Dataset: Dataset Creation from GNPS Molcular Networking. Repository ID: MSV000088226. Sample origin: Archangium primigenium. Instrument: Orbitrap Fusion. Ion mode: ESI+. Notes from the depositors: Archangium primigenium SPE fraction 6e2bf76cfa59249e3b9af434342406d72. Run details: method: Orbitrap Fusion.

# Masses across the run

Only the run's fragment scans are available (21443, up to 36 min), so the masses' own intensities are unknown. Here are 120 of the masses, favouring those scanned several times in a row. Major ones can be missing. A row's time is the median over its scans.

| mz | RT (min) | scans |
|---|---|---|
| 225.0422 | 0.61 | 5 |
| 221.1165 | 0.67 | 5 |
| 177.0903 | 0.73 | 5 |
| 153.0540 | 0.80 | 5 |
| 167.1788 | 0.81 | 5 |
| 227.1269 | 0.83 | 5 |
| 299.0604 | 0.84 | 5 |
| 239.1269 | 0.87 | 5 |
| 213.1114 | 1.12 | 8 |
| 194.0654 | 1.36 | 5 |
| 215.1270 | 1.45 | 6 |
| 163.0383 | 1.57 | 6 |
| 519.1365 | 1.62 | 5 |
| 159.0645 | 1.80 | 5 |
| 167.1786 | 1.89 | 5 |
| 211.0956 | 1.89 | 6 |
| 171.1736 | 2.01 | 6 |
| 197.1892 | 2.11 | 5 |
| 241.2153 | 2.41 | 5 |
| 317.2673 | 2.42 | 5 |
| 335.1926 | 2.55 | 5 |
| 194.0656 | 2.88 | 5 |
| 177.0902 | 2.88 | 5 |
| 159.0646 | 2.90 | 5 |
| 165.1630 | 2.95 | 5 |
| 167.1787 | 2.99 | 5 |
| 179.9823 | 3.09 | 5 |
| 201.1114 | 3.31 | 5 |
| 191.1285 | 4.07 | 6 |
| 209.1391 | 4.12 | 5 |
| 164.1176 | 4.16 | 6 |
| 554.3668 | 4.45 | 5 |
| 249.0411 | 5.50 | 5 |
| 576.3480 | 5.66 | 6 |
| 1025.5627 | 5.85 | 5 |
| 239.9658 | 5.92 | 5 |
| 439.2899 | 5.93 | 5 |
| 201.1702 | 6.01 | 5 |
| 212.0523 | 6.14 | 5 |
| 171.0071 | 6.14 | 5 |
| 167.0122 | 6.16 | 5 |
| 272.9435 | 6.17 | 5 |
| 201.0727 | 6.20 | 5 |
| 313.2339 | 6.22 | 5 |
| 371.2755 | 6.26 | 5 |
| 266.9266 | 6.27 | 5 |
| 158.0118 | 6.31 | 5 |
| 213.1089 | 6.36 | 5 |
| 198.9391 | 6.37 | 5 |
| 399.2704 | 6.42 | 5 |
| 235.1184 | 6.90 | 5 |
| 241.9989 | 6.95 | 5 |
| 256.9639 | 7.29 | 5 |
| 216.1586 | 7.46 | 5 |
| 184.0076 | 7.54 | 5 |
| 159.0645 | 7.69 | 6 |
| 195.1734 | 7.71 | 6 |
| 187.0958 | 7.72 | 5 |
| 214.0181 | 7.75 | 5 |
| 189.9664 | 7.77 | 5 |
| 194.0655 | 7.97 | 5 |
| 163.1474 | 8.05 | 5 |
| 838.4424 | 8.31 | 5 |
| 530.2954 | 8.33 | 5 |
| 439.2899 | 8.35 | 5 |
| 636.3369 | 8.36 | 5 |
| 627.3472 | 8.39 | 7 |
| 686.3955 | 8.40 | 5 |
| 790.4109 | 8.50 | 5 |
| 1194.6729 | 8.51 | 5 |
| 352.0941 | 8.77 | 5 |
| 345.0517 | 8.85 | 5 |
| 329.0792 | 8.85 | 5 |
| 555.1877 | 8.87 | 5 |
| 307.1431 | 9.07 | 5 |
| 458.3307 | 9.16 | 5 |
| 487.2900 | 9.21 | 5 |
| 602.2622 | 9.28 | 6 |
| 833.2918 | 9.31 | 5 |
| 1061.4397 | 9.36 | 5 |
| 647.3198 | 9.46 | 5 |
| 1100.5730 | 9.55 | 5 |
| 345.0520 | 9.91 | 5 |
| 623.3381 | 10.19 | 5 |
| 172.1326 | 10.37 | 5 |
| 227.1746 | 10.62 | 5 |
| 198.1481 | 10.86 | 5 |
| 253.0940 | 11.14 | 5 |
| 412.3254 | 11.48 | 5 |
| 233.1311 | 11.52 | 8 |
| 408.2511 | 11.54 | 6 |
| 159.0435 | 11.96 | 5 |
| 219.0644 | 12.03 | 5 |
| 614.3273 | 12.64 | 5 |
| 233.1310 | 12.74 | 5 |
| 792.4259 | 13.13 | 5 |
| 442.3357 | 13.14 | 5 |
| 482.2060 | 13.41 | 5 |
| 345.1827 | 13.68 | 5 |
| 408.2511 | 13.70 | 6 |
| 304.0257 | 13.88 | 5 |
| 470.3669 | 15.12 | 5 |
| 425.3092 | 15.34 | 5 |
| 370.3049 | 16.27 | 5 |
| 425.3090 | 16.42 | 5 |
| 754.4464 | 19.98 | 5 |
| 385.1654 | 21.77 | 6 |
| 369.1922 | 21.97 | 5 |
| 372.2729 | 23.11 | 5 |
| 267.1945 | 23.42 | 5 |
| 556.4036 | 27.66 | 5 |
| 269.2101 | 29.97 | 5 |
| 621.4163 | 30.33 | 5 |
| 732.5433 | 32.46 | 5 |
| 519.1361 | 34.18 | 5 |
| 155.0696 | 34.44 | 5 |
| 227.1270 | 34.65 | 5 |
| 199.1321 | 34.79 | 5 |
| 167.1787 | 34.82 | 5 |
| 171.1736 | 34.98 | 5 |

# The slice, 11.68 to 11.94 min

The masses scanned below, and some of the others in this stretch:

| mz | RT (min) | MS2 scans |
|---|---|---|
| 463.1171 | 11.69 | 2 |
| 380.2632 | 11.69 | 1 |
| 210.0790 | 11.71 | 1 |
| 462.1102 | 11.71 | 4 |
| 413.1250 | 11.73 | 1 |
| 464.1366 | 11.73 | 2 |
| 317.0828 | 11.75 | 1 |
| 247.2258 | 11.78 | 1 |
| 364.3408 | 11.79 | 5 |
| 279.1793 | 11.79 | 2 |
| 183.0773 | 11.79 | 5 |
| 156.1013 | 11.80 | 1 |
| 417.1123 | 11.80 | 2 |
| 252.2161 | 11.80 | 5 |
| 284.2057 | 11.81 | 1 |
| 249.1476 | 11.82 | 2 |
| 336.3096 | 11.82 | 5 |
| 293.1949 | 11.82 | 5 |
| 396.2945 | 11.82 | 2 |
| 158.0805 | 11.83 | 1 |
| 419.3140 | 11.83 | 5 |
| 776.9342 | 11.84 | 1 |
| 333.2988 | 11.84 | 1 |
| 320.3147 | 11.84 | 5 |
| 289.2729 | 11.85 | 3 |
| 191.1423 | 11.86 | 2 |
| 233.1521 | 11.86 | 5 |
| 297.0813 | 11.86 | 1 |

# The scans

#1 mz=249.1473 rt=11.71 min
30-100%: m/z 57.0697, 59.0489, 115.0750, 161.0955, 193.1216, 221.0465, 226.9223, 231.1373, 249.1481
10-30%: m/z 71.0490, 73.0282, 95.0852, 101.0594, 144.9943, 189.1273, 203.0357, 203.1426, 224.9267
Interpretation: C15H21O3+; most likely C15H20O3 as [M+H]+. No structure assigned.
Peak formulas, by exact mass:
  m/z 249.1481 precursor
  m/z 231.1373 C15H19O2+ (H2O lost)
  m/z 203.1426 C14H19O+ (CH2O2 lost)
  m/z 193.1216 C12H17O2+ (C3H4O lost)
  m/z 189.1273 C13H17O+ (C2H4O2 lost)
  m/z 161.0955 C11H13O+ (C4H8O2 lost)
  m/z 115.0750 C6H11O2+
  m/z 101.0594 C5H9O2+
  m/z 95.0852 C7H11+
  m/z 73.0282 C3H5O2+
  m/z 71.0490 C4H7O+
  m/z 59.0489 C3H7O+
  m/z 57.0697 C4H9+

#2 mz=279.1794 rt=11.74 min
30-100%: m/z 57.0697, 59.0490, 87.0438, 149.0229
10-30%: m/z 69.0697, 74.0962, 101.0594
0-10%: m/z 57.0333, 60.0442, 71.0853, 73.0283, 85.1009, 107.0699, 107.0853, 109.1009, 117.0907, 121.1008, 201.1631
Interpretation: Ion formula C13H27O6+; adduct and structure open.
Peak formulas, by exact mass:
  m/z 121.1008 C9H13+
  m/z 117.0907 C6H13O2+
  m/z 109.1009 C8H13+
  m/z 107.0853 C8H11+
  m/z 107.0699 C4H11O3+
  m/z 101.0594 C5H9O2+
  m/z 87.0438 C4H7O2+
  m/z 85.1009 C6H13+
  m/z 73.0283 C3H5O2+
  m/z 71.0853 C5H11+
  m/z 69.0697 C5H9+
  m/z 59.0490 C3H7O+
  m/z 57.0697 C4H9+
  m/z 57.0333 C3H5O+

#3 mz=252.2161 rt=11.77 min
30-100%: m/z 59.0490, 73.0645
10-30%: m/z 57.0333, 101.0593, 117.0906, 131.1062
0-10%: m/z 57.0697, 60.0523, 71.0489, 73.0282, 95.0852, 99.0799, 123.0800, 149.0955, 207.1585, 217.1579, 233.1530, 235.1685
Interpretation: C12H30NO4+; most likely C12H26O4 as [M+NH4]+. No structure assigned. Class: Organooxygen compounds.
Peak formulas, by exact mass:
  m/z 207.1585 C10H23O4+ (C2H7N lost)
  m/z 131.1062 C7H15O2+
  m/z 123.0800 C8H11O+
  m/z 117.0906 C6H13O2+
  m/z 101.0593 C5H9O2+
  m/z 99.0799 C6H11O+
  m/z 95.0852 C7H11+
  m/z 73.0645 C4H9O+
  m/z 73.0282 C3H5O2+
  m/z 71.0489 C4H7O+
  m/z 59.0490 C3H7O+
  m/z 57.0697 C4H9+
  m/z 57.0333 C3H5O+

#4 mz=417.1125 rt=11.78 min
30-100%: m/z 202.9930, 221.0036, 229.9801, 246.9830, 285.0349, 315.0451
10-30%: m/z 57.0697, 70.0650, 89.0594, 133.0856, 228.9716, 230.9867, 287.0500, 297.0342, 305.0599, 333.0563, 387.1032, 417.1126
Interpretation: Mass differences fit CH2O to 387.1032. Tentative formulas, best first: C16H21N2O11+ 0.65. If right, neutral C16H20N2O11, [M+H]+. If C16H21N2O11+: assigned product ions: 315.0451 C11H11N2O9+, 305.0599 C10H13N2O9+, 297.0342 C11H9N2O8+, 287.0500 C10H11N2O8+, 285.0349 C10H9N2O8+, 221.0036 C5H5N2O8+, 202.9930 C5H3N2O7+, 133.0856 C6H13O3+, 89.0594 C4H9O2+, 70.0650 C4H8N+, 57.0697 C4H9+. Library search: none.

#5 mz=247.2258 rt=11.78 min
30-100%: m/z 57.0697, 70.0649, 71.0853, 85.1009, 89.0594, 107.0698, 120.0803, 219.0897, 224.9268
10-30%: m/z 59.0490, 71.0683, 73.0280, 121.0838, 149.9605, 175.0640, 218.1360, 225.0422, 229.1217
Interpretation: By mass alone: 107.0698 C4H11O3+, 89.0594 C4H9O2+, 85.1009 C6H13+, 71.0853 C5H11+, 59.0490 C3H7O+, 57.0697 C4H9+. Formula: undetermined. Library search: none.

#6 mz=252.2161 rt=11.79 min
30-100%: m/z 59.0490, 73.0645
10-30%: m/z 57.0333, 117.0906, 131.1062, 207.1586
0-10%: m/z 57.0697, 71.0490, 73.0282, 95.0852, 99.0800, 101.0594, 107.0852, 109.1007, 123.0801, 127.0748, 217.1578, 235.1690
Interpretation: C12H30NO4+; most likely C12H26O4 as [M+NH4]+. No structure assigned. Class: Organooxygen compounds.
Peak formulas, by exact mass:
  m/z 207.1586 C10H23O4+ (C2H7N lost)
  m/z 131.1062 C7H15O2+
  m/z 127.0748 C7H11O2+
  m/z 123.0801 C8H11O+
  m/z 117.0906 C6H13O2+
  m/z 109.1007 C8H13+
  m/z 107.0852 C8H11+
  m/z 101.0594 C5H9O2+
  m/z 99.0800 C6H11O+
  m/z 95.0852 C7H11+
  m/z 73.0645 C4H9O+
  m/z 73.0282 C3H5O2+
  m/z 71.0490 C4H7O+
  m/z 59.0490 C3H7O+
  m/z 57.0697 C4H9+
  m/z 57.0333 C3H5O+

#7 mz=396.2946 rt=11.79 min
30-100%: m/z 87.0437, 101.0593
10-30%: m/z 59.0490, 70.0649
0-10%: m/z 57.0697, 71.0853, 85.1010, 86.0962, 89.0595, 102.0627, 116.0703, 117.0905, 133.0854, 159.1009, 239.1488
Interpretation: C19H42NO7+; most likely C19H38O7 as [M+NH4]+. No structure assigned.
Peak formulas, by exact mass:
  m/z 117.0905 C6H13O2+
  m/z 101.0593 C5H9O2+
  m/z 89.0595 C4H9O2+
  m/z 87.0437 C4H7O2+
  m/z 71.0853 C5H11+
  m/z 59.0490 C3H7O+
  m/z 57.0697 C4H9+

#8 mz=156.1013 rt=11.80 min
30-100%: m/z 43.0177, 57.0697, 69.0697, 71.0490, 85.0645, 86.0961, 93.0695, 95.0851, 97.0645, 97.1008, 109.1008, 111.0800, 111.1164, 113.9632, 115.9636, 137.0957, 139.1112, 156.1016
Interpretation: Mass differences fit CH3NO to 111.0800. By mass alone: 111.0800 C7H11O+, 109.1008 C8H13+, 97.1008 C7H13+, 97.0645 C6H9O+, 95.0851 C7H11+, 93.0695 C7H9+, 86.0961 C5H12N+, 85.0645 C5H9O+, 71.0490 C4H7O+, 69.0697 C5H9+, 57.0697 C4H9+, 43.0177 C2H3O+. Formula: undetermined. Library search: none.

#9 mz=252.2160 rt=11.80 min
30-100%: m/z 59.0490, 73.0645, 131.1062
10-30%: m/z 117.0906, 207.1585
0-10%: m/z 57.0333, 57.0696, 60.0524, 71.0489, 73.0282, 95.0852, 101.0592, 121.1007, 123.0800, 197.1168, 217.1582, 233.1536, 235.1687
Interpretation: C12H30NO4+; most likely C12H26O4 as [M+NH4]+. No structure assigned.
Peak formulas, by exact mass:
  m/z 207.1585 C10H23O4+ (C2H7N lost)
  m/z 131.1062 C7H15O2+
  m/z 123.0800 C8H11O+
  m/z 121.1007 C9H13+
  m/z 117.0906 C6H13O2+
  m/z 101.0592 C5H9O2+
  m/z 95.0852 C7H11+
  m/z 73.0645 C4H9O+
  m/z 73.0282 C3H5O2+
  m/z 71.0489 C4H7O+
  m/z 59.0490 C3H7O+
  m/z 57.0696 C4H9+
  m/z 57.0333 C3H5O+

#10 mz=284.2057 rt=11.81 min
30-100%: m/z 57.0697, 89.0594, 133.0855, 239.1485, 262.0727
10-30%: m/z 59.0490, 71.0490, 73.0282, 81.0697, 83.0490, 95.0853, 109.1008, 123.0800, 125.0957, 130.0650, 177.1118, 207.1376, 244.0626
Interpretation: Tentative composition C12H30NO6+. The call may need more than this one scan.
Peak formulas, by exact mass:
  m/z 239.1485 C10H23O6+ (C2H7N lost)
  m/z 133.0855 C6H13O3+
  m/z 125.0957 C8H13O+
  m/z 123.0800 C8H11O+
  m/z 109.1008 C8H13+
  m/z 95.0853 C7H11+
  m/z 89.0594 C4H9O2+
  m/z 83.0490 C5H7O+
  m/z 81.0697 C6H9+
  m/z 73.0282 C3H5O2+
  m/z 71.0490 C4H7O+
  m/z 59.0490 C3H7O+
  m/z 57.0697 C4H9+
Ranked candidates for C12H26O6 [M+NH4]+:
  3,6,9,12,15-Pentaoxaheptadecan-1-ol, CCOCCOCCOCCOCCOCCO, p=34%
  other, p=66%

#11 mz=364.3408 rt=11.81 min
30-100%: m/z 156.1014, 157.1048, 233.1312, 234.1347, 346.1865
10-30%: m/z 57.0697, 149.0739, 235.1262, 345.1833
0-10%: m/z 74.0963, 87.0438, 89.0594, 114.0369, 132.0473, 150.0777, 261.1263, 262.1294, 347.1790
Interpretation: Tentative composition C20H46NO4+. The call may need more than this one scan. Much of the strong signal is not assigned to this ion.

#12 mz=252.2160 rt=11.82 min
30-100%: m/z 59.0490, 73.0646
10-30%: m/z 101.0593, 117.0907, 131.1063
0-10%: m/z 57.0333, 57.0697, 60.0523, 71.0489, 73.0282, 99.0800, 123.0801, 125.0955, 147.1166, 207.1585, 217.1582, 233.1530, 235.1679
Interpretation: C12H30NO4+; most likely C12H26O4 as [M+NH4]+. No structure assigned. Class: Organooxygen compounds.
Peak formulas, by exact mass:
  m/z 207.1585 C10H23O4+ (C2H7N lost)
  m/z 131.1063 C7H15O2+
  m/z 125.0955 C8H13O+
  m/z 123.0801 C8H11O+
  m/z 117.0907 C6H13O2+
  m/z 101.0593 C5H9O2+
  m/z 99.0800 C6H11O+
  m/z 73.0646 C4H9O+
  m/z 73.0282 C3H5O2+
  m/z 71.0489 C4H7O+
  m/z 59.0490 C3H7O+
  m/z 57.0697 C4H9+
  m/z 57.0333 C3H5O+

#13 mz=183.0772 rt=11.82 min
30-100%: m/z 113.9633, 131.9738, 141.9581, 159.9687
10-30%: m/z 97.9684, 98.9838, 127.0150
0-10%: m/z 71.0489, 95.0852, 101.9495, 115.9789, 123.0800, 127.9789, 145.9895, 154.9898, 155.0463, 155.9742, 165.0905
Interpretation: Tentative composition C6H16O4P+. Much of the strong signal is not assigned to this ion.

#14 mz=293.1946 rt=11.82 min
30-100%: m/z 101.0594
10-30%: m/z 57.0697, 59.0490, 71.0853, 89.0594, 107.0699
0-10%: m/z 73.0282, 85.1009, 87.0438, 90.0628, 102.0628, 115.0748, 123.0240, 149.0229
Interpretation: C14H29O6+; most likely C14H28O6 as [M+H]+. No structure assigned.
Peak formulas, by exact mass:
  m/z 115.0748 C6H11O2+
  m/z 107.0699 C4H11O3+
  m/z 101.0594 C5H9O2+
  m/z 89.0594 C4H9O2+
  m/z 87.0438 C4H7O2+
  m/z 85.1009 C6H13+
  m/z 71.0853 C5H11+
  m/z 59.0490 C3H7O+
  m/z 57.0697 C4H9+

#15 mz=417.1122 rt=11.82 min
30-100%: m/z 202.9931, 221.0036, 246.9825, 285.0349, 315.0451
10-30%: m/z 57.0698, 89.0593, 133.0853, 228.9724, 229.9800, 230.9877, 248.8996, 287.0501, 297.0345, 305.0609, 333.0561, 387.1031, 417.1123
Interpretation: Formula only (level 4): ion C16H21N2O11+; adduct uncertain.
Peak formulas, by exact mass:
  m/z 417.1123 precursor
  m/z 387.1031 C15H19N2O10+ (CH2O lost)
  m/z 333.0561 C11H13N2O10+ (C5H8O lost)
  m/z 315.0451 C11H11N2O9+
  m/z 305.0609 C10H13N2O9+
  m/z 297.0345 C11H9N2O8+
  m/z 287.0501 C10H11N2O8+
  m/z 285.0349 C10H9N2O8+
  m/z 221.0036 C5H5N2O8+
  m/z 202.9931 C5H3N2O7+
  m/z 133.0853 C6H13O3+
  m/z 89.0593 C4H9O2+
  m/z 57.0698 C4H9+

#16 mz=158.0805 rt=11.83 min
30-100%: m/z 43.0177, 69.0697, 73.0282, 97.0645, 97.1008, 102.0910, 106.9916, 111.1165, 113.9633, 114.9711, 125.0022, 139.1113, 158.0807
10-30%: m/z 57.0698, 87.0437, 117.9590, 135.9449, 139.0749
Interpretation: Tentative composition C7H12NO3+. The call may need more than this one scan.

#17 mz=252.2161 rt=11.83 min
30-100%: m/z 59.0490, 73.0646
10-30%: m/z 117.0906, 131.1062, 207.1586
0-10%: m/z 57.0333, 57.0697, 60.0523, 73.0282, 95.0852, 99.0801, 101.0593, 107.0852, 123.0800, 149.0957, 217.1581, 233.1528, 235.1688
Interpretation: C12H30NO4+; most likely C12H26O4 as [M+NH4]+. No structure assigned. Class: Organooxygen compounds.
Peak formulas, by exact mass:
  m/z 207.1586 C10H23O4+ (C2H7N lost)
  m/z 131.1062 C7H15O2+
  m/z 123.0800 C8H11O+
  m/z 117.0906 C6H13O2+
  m/z 107.0852 C8H11+
  m/z 101.0593 C5H9O2+
  m/z 99.0801 C6H11O+
  m/z 95.0852 C7H11+
  m/z 73.0646 C4H9O+
  m/z 73.0282 C3H5O2+
  m/z 59.0490 C3H7O+
  m/z 57.0697 C4H9+
  m/z 57.0333 C3H5O+

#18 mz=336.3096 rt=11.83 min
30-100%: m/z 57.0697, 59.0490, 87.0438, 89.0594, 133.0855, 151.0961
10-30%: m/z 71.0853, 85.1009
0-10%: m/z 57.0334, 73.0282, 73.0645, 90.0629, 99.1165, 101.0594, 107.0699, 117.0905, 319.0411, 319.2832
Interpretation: [M+NH4]+ of C18H38O4; a weak lead is Triethylene Glycol Monododecyl Ether, CCCCCCCCCCCCOCCOCCOCCO or something close to it.
Peak formulas, by exact mass:
  m/z 319.2832 C18H39O4+ (NH3 lost)
  m/z 151.0961 C6H15O4+
  m/z 117.0905 C6H13O2+
  m/z 107.0699 C4H11O3+
  m/z 99.1165 C7H15+
  m/z 87.0438 C4H7O2+
  m/z 85.1009 C6H13+
  m/z 73.0282 C3H5O2+
  m/z 71.0853 C5H11+
  m/z 59.0490 C3H7O+
  m/z 57.0697 C4H9+

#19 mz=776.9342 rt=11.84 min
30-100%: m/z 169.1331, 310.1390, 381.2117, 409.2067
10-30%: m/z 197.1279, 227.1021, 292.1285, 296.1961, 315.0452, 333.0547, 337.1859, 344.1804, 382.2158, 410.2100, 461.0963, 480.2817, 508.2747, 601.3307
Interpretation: By mass alone: 169.1331 C9H17N2O+. Formula: undetermined. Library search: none.

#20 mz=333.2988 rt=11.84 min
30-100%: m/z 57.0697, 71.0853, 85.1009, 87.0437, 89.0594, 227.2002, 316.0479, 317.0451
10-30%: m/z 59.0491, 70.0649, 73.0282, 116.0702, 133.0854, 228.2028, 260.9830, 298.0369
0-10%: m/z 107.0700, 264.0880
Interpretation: By mass alone: 133.0854 C6H13O3+, 116.0702 C5H10NO2+, 107.0700 C4H11O3+, 89.0594 C4H9O2+, 87.0437 C4H7O2+, 85.1009 C6H13+, 73.0282 C3H5O2+, 71.0853 C5H11+, 70.0649 C4H8N+, 59.0491 C3H7O+, 57.0697 C4H9+. Formula: undetermined. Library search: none.

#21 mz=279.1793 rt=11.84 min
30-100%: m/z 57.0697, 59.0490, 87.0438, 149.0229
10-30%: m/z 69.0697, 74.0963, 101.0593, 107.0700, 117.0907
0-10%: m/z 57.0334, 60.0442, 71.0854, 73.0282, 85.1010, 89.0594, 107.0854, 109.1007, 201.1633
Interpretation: Ion formula C13H27O6+; adduct and structure open.
Peak formulas, by exact mass:
  m/z 117.0907 C6H13O2+
  m/z 109.1007 C8H13+
  m/z 107.0854 C8H11+
  m/z 107.0700 C4H11O3+
  m/z 101.0593 C5H9O2+
  m/z 89.0594 C4H9O2+
  m/z 87.0438 C4H7O2+
  m/z 85.1010 C6H13+
  m/z 73.0282 C3H5O2+
  m/z 71.0854 C5H11+
  m/z 69.0697 C5H9+
  m/z 59.0490 C3H7O+
  m/z 57.0697 C4H9+
  m/z 57.0334 C3H5O+

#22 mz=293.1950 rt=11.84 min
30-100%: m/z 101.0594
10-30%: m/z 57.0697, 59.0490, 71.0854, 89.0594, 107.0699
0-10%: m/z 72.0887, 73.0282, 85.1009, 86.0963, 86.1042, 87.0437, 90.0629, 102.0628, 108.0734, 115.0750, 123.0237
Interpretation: C14H29O6+; most likely C14H28O6 as [M+H]+. No structure assigned.
Peak formulas, by exact mass:
  m/z 115.0750 C6H11O2+
  m/z 107.0699 C4H11O3+
  m/z 101.0594 C5H9O2+
  m/z 89.0594 C4H9O2+
  m/z 87.0437 C4H7O2+
  m/z 85.1009 C6H13+
  m/z 71.0854 C5H11+
  m/z 59.0490 C3H7O+
  m/z 57.0697 C4H9+

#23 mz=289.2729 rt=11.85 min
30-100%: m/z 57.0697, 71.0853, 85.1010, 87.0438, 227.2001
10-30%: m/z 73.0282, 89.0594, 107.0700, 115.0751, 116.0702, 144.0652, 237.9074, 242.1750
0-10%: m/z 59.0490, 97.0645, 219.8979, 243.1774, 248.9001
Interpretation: C17H37O3+; most likely C17H36O3 as [M+H]+. No structure assigned.
Peak formulas, by exact mass:
  m/z 227.2001 C14H27O2+
  m/z 115.0751 C6H11O2+
  m/z 107.0700 C4H11O3+
  m/z 97.0645 C6H9O+
  m/z 87.0438 C4H7O2+
  m/z 85.1010 C6H13+
  m/z 73.0282 C3H5O2+
  m/z 71.0853 C5H11+
  m/z 59.0490 C3H7O+
  m/z 57.0697 C4H9+

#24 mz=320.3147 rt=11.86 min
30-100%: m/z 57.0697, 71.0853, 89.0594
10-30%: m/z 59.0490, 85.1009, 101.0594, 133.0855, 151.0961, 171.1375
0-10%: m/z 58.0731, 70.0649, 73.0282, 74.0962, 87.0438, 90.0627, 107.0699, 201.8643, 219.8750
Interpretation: Tentative composition C18H42NO3+.
Peak formulas, by exact mass:
  m/z 171.1375 C10H19O2+
  m/z 107.0699 C4H11O3+
  m/z 101.0594 C5H9O2+
  m/z 87.0438 C4H7O2+
  m/z 85.1009 C6H13+
  m/z 73.0282 C3H5O2+
  m/z 71.0853 C5H11+
  m/z 59.0490 C3H7O+
  m/z 57.0697 C4H9+
Ranked candidates for C18H38O3 [M+NH4]+:
  2-(2-tetradecoxyethoxy)ethanol, CCCCCCCCCCCCCCOCCOCCO, p=23%
  other, p=77%

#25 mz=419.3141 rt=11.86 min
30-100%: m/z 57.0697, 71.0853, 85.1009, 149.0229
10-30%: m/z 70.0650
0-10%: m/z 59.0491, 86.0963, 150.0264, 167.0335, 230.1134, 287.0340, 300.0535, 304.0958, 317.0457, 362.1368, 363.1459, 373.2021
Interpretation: By mass alone: 85.1009 C6H13+, 71.0853 C5H11+, 70.0650 C4H8N+, 57.0697 C4H9+. Formula: undetermined. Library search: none.

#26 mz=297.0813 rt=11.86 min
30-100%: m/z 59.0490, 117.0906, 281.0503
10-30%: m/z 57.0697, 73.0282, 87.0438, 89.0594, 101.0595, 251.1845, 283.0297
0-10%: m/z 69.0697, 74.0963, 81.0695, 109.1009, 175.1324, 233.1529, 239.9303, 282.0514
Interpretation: By mass alone: 101.0595 C5H9O2+, 89.0594 C4H9O2+, 87.0438 C4H7O2+, 81.0695 C6H9+, 74.0963 C4H12N+, 73.0282 C3H5O2+, 69.0697 C5H9+, 59.0490 C3H7O+, 57.0697 C4H9+. Formula: undetermined. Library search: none.

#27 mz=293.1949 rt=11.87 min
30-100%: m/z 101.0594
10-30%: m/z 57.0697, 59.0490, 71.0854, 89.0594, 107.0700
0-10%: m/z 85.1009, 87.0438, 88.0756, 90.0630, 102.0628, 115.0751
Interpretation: C14H29O6+; most likely C14H28O6 as [M+H]+. No structure assigned.
Peak formulas, by exact mass:
  m/z 115.0751 C6H11O2+
  m/z 107.0700 C4H11O3+
  m/z 101.0594 C5H9O2+
  m/z 89.0594 C4H9O2+
  m/z 87.0438 C4H7O2+
  m/z 85.1009 C6H13+
  m/z 71.0854 C5H11+
  m/z 59.0490 C3H7O+
  m/z 57.0697 C4H9+

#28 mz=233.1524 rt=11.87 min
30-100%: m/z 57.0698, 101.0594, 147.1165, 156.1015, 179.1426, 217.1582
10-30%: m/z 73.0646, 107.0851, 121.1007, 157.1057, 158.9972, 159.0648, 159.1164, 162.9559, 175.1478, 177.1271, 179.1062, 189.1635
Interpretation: Ion formula C15H21O2+; adduct and structure open.
Peak formulas, by exact mass:
  m/z 189.1635 C14H21+ (CO2 lost)
  m/z 179.1426 C12H19O+ (C3H2O lost)
  m/z 179.1062 C11H15O2+ (C4H6 lost)
  m/z 177.1271 C12H17O+ (C3H4O lost)
  m/z 175.1478 C13H19+ (C2H2O2 lost)
  m/z 159.1164 C12H15+ (C3H6O2 lost)
  m/z 147.1165 C11H15+ (C4H6O2 lost)
  m/z 121.1007 C9H13+
  m/z 107.0851 C8H11+
  m/z 101.0594 C5H9O2+
  m/z 73.0646 C4H9O+
  m/z 57.0698 C4H9+

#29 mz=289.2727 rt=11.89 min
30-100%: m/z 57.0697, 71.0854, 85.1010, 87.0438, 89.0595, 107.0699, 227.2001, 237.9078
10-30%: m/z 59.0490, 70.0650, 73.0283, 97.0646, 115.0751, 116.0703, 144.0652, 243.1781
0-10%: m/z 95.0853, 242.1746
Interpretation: By mass alone: 107.0699 C4H11O3+, 89.0595 C4H9O2+, 87.0438 C4H7O2+, 85.1010 C6H13+, 73.0283 C3H5O2+, 71.0854 C5H11+, 70.0650 C4H8N+, 59.0490 C3H7O+, 57.0697 C4H9+. Formula: undetermined. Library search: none.

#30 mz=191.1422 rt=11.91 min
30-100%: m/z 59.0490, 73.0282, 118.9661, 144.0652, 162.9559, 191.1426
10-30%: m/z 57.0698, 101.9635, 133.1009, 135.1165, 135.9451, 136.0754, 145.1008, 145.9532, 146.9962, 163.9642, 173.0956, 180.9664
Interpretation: Tentative composition C13H19O+. Much of the strong signal is not assigned to this ion.

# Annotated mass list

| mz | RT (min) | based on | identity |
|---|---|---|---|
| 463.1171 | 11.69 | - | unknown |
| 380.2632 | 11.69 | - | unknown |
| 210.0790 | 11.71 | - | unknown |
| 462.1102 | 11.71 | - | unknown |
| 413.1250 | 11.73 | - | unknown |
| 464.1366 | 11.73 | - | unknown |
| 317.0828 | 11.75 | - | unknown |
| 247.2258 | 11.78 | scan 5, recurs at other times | unknown (perhaps background, or a peak's tail) |
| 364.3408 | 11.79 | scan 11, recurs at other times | tentatively C20H46NO4+ (the spectrum may be mixed) (perhaps background, or a peak's tail) |
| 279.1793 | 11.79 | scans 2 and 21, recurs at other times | C13H27O6+ (perhaps background, or a peak's tail) |
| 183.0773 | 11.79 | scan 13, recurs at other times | tentatively C6H16O4P+ (the spectrum may be mixed) (perhaps background, or a peak's tail) |
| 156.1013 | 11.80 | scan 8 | unknown |
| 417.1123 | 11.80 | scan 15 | C16H21N2O11+ |
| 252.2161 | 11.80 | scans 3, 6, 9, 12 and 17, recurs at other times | probably C12H26O4 [M+NH4]+ (perhaps background, or a peak's tail) |
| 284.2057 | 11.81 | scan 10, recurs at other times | tentatively C12H30NO6+ (perhaps background, or a peak's tail) |
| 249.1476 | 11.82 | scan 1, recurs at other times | probably C15H20O3 [M+H]+ (perhaps background, or a peak's tail) |
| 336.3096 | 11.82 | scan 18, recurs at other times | tentatively Triethylene Glycol Monododecyl Ether or an isomer, C18H38O4 [M+NH4]+, usually a lab contaminant (perhaps background, or a peak's tail) |
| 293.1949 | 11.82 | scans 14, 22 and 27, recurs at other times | probably C14H28O6 [M+H]+ (perhaps background, or a peak's tail) |
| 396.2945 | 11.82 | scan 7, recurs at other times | probably C19H38O7 [M+NH4]+ (perhaps background, or a peak's tail) |
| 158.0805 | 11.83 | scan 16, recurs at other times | tentatively C7H12NO3+ (perhaps background, or a peak's tail) |
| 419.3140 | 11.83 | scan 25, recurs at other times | unknown (perhaps background, or a peak's tail) |
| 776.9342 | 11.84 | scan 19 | unknown |
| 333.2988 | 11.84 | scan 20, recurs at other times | unknown (perhaps background, or a peak's tail) |
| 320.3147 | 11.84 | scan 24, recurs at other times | tentatively C18H42NO3+ (perhaps background, or a peak's tail) |
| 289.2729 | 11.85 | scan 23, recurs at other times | probably C17H36O3 [M+H]+ (perhaps background, or a peak's tail) |
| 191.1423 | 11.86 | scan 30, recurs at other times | tentatively C13H19O+ (the spectrum may be mixed) (perhaps background, or a peak's tail) |
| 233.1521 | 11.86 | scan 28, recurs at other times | C15H21O2+ (perhaps background, or a peak's tail) |
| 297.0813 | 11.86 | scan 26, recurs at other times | unknown (perhaps background, or a peak's tail) |